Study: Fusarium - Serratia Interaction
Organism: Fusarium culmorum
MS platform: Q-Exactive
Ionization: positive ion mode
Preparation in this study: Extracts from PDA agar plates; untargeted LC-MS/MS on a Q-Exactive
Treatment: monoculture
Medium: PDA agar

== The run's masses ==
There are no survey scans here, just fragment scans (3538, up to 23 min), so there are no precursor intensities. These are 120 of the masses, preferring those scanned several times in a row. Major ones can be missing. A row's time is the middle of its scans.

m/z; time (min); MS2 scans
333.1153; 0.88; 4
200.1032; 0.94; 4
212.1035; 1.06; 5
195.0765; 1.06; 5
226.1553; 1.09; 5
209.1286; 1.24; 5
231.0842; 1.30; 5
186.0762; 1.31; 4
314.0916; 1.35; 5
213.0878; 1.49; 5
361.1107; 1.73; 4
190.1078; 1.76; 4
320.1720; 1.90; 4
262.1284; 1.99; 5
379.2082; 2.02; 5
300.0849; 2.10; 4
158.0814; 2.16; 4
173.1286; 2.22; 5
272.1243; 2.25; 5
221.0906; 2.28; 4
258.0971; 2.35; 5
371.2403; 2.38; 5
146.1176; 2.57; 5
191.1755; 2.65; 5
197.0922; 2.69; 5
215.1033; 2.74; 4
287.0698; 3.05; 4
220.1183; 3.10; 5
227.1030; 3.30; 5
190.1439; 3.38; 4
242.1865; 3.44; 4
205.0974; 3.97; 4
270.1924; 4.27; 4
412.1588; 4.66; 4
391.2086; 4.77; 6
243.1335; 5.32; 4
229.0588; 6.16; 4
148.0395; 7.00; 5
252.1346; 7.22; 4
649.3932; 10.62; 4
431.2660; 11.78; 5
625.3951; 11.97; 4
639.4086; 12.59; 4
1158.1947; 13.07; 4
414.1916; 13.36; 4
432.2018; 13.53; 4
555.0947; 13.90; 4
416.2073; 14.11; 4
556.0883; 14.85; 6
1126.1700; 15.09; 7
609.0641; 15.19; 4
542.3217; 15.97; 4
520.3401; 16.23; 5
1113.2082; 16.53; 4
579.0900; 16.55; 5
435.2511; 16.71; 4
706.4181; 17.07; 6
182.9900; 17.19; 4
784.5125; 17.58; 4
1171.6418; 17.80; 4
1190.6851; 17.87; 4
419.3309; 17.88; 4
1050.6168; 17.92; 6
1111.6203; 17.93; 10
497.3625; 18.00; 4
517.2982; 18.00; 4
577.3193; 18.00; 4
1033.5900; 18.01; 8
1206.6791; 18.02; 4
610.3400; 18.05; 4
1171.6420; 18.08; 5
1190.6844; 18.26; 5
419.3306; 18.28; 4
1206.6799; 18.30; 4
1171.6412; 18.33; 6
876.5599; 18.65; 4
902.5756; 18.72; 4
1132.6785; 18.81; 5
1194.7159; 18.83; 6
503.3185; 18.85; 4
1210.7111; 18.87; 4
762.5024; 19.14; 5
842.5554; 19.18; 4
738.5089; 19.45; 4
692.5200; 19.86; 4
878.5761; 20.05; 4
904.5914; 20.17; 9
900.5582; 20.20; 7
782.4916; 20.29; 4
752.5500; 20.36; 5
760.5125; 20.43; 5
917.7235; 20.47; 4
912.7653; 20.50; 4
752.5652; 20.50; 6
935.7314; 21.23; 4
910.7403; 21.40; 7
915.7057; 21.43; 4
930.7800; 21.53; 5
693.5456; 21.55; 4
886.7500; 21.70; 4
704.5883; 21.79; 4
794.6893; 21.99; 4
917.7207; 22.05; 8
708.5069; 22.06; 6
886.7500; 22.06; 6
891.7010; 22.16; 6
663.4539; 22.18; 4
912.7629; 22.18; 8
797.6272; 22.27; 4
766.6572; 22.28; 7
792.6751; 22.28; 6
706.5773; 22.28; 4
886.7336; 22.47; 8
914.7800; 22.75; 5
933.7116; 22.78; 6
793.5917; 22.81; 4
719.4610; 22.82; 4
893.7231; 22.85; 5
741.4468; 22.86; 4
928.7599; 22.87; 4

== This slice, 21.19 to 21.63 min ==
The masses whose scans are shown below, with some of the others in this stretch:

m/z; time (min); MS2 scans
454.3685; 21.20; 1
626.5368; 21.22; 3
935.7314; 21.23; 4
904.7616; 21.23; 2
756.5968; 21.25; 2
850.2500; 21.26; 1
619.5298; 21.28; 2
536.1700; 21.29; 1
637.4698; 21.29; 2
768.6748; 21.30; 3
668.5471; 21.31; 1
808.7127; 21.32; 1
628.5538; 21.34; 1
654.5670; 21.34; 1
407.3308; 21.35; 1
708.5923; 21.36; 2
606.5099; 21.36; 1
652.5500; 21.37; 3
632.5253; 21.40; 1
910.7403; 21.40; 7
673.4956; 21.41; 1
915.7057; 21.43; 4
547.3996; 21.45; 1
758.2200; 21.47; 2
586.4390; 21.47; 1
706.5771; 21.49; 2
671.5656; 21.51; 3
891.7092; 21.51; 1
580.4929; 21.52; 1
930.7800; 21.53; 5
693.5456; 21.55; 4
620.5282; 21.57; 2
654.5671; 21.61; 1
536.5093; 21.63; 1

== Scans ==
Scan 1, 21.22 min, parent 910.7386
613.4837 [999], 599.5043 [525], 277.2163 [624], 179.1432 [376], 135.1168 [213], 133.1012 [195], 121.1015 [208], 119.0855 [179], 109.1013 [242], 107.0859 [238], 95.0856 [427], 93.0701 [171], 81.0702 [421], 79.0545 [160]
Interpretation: Small ions: 135.1168 C10H15+, 109.1013 C8H13+, 107.0859 C8H11+, 95.0856 C7H11+, 81.0702 C6H9+.

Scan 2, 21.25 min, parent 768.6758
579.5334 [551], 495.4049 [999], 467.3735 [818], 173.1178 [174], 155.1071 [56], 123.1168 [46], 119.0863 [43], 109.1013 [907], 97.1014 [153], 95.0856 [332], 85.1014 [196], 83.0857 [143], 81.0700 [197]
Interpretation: Ion formula probably C46H90NO7+.

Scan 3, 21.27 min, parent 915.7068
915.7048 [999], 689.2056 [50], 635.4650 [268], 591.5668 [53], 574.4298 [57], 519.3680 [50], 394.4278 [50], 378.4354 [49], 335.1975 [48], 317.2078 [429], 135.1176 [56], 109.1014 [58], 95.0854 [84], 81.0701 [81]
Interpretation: Ion formula probably C57H96NaO7+.

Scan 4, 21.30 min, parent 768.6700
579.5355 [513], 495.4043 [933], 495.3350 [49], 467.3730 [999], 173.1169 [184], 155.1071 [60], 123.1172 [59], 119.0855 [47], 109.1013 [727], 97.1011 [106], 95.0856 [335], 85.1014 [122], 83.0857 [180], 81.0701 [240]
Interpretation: Ion formula probably C46H90NO7+.

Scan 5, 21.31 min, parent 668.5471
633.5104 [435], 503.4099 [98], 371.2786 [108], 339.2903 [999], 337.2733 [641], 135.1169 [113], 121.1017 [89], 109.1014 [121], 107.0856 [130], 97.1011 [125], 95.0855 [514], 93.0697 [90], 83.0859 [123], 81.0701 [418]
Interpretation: Neutral losses: H2O + NH3 to 633.5104. Small ions: 107.0856 C8H11+, 97.1011 C7H13+, 95.0855 C7H11+, 83.0859 C6H11+, 81.0701 C6H9+. Formula candidates: C39H74NO7+ 0.88.

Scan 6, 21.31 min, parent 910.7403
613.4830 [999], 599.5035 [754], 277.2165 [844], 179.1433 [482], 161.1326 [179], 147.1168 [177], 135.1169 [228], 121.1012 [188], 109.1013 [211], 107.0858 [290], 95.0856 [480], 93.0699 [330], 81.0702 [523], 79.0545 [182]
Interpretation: Small ions: 135.1169 C10H15+, 107.0858 C8H11+, 95.0856 C7H11+, 93.0699 C7H9+, 81.0702 C6H9+.

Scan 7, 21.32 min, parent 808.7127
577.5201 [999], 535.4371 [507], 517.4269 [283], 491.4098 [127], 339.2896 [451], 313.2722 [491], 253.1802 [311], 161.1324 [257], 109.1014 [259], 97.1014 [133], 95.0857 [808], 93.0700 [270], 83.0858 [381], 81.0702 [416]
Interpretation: Small ions: 109.1014 C8H13+, 95.0857 C7H11+, 93.0700 C7H9+, 83.0858 C6H11+, 81.0702 C6H9+.

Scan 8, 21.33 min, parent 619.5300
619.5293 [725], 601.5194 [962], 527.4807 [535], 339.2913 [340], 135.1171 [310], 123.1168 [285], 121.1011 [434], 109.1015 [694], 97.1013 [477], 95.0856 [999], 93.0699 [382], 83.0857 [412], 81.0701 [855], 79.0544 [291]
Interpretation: Neutral losses: H2O to 601.5194. C39H71O5+; most likely C39H70O5 as [M+H]+. No structure assigned. Estimated probability 0.79.

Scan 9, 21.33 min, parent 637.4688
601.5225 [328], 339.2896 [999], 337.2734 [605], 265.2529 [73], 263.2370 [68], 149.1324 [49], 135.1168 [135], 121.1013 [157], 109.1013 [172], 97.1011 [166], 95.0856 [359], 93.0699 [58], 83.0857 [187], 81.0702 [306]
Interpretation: Small ions: 109.1013 C8H13+, 97.1011 C7H13+, 95.0856 C7H11+, 83.0857 C6H11+, 81.0702 C6H9+. Formula candidates: C37H65O8+ 0.72. The first would be C37H64O8 as [M+H]+.

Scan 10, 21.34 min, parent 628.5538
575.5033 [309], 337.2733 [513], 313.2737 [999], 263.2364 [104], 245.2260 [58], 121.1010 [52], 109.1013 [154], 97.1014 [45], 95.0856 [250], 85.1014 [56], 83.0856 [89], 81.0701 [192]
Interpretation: C37H74NO6+; most likely C37H70O6 as [M+NH4]+. No structure assigned. Estimated probability 0.95.

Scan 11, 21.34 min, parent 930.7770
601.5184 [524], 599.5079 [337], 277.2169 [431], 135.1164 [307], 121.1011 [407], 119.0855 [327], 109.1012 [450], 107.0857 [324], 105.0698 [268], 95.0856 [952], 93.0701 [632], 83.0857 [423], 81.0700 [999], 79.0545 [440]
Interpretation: Ion formula probably C57H104NO8+.

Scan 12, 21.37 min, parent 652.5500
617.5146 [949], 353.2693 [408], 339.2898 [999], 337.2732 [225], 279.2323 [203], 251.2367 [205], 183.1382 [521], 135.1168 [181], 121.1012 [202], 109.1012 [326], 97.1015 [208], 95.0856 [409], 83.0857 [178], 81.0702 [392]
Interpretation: Neutral losses: H2O + NH3 to 617.5146. Ion formula probably C39H74NO6+.

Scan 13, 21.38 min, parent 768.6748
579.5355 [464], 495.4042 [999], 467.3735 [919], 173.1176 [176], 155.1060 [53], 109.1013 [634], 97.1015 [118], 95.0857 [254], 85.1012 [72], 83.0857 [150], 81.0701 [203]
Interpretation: Ion formula probably C46H90NO7+.

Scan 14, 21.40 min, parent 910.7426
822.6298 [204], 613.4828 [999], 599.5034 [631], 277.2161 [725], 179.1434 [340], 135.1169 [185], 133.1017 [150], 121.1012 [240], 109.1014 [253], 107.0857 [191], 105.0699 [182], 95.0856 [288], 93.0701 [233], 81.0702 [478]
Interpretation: Ion formula probably C55H101NNaO7+. Another ion of the same compound would help confirm this. Estimated probability 0.78.

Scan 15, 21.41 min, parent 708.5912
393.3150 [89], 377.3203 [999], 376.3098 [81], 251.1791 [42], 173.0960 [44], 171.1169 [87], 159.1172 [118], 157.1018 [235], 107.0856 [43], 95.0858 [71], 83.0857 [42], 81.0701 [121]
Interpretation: C46H78NO4+; most likely C46H74O4 as [M+NH4]+. No structure assigned. Estimated probability 0.98. Likely class: Steroids and steroid derivatives.
Structure candidates for C46H74O4 [M+NH4]+, most likely first: CCCCCC=CCC=CCCCCCCCC(=O)OC1CCC2(C)C3CCC4(C)C(C(C)C=CC(C)C(C)C)CCC4C34C=CC2(C1)OO4 (0.24) | Erinarol C, CCC=CCC=CCC=CCCCCCCCC(=O)OC1C=C2C3CCC(C(C)C=CC(C)C(C)C)C3(C)CCC2C2(C)CCC(O)CC12O (0.04) | not listed (0.72)

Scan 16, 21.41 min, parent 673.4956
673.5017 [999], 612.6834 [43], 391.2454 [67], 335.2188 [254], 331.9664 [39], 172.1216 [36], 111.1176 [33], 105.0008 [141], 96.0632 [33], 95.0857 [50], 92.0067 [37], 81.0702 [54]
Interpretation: Small ions: 111.1176 C8H15+, 95.0857 C7H11+, 81.0702 C6H9+.

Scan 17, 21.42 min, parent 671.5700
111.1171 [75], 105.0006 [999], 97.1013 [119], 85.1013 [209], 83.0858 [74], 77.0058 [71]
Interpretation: Ion formula probably C40H79O5S+. Estimated probability 0.50.

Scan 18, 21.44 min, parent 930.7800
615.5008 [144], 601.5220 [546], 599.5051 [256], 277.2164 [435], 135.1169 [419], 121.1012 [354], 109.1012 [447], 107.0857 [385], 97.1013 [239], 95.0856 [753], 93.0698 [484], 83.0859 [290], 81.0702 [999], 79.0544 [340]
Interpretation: Ion formula probably C57H104NO8+.

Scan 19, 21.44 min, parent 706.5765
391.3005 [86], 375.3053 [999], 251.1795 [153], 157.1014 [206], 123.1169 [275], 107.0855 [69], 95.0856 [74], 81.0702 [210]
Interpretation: Small ions: 157.1014 C12H13+, 123.1169 C9H15+, 107.0855 C8H11+, 95.0856 C7H11+, 81.0702 C6H9+. Formula candidates: C46H76NO4+ 0.31.

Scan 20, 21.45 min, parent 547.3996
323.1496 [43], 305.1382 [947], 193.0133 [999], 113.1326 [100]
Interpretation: C33H55O6+; most likely C33H54O6 as [M+H]+. No structure assigned. Estimated probability 0.99. Likely class: Benzene and substituted derivatives.

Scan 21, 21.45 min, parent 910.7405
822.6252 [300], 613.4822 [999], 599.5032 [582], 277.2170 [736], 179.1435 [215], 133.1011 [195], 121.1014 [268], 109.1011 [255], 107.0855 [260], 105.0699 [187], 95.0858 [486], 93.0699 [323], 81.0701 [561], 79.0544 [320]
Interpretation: Small ions: 121.1014 C9H13+, 95.0858 C7H11+, 93.0699 C7H9+, 81.0701 C6H9+, 79.0544 C6H7+.

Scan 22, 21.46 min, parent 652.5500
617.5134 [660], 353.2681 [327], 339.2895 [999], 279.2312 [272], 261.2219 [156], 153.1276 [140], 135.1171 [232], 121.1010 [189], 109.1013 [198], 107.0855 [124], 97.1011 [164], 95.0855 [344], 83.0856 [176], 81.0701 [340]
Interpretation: Neutral losses: H2O + NH3 to 617.5134. Ion formula probably C39H74NO6+.

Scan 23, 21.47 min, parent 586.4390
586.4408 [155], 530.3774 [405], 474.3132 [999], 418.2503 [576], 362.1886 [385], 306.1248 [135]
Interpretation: Neutral losses: C4H8 to 530.3774. C36H61NO3P+; most likely C36H60NO3P as [M+H]+. No structure assigned. Estimated probability 0.82. Likely class: Benzene and substituted derivatives.
Structure candidates for C36H60NO3P [M+H]+, most likely first: CCCCN(CCCC)P(=O)(Oc1ccc(C(C)(C)C)cc1C(C)(C)C)Oc1ccc(C(C)(C)C)cc1C(C)(C)C (in silico) (0.11) | CC(C)(C)c1cc(C(C)(C)C)c(OP(N)(=O)Oc2c(C(C)(C)C)cc(C(C)(C)C)cc2C(C)(C)C)c(C(C)(C)C)c1 (in silico) (0.03) | not listed (0.86)

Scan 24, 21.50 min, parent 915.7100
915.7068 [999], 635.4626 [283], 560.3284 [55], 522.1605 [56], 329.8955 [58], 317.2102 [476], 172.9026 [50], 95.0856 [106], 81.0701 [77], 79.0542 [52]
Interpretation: Ion formula probably C57H96NaO7+.

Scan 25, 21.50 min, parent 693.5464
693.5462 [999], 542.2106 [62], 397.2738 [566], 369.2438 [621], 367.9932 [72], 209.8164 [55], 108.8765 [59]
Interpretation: Formula candidates: C45H73O5+ 0.36.

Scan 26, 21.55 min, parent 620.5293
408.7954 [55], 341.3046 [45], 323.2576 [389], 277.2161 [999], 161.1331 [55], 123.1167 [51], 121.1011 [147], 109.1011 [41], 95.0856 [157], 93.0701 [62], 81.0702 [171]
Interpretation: Small ions: 161.1331 C12H17+, 121.1011 C9H13+, 95.0856 C7H11+, 93.0701 C7H9+, 81.0702 C6H9+.

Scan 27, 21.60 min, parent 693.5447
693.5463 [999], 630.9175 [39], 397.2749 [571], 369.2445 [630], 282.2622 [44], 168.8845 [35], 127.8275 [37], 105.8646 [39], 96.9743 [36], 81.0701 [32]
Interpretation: Small ions: 81.0701 C6H9+. Formula candidates: C45H73O5+ 0.46.

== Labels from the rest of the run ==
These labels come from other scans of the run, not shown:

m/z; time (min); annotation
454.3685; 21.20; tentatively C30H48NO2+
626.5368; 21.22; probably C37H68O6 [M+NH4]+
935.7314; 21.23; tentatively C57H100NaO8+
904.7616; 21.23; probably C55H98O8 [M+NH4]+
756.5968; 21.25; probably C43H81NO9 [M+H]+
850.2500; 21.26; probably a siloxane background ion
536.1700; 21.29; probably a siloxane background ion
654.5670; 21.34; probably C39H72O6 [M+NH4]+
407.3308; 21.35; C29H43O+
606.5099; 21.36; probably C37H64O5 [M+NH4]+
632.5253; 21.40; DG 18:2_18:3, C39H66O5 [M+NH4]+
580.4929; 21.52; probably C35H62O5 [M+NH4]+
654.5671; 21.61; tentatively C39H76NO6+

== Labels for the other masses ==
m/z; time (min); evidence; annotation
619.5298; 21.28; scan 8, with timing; probably [M+H-H2O]+ of the molecule that gives 654.5670 (C39H72O6)
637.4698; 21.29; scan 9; unassigned
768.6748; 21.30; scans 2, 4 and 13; tentatively C46H90NO7+
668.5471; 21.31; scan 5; unassigned
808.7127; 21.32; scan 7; unassigned
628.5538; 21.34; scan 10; probably C37H70O6 [M+NH4]+
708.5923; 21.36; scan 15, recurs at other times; probably C46H74O4 [M+NH4]+ (perhaps background, or a peak's tail)
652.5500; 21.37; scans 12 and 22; tentatively C39H74NO6+
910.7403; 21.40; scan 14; tentatively C55H101NNaO7+
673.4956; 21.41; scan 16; unassigned
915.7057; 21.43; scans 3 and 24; tentatively C57H96NaO7+
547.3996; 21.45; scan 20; probably C33H54O6 [M+H]+
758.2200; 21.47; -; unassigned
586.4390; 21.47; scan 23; probably C36H60NO3P [M+H]+
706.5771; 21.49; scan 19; unassigned
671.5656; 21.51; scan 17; tentatively C40H79O5S+
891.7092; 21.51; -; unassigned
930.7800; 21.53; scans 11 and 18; tentatively C57H104NO8+
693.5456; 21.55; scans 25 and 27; unassigned
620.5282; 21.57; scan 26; unassigned
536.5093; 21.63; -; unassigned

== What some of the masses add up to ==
- At 21.34 min, 2 masses probably come from one molecule, C39H72O6: 654.5670 [M+NH4]+ and 619.5298 [M+H-H2O]+.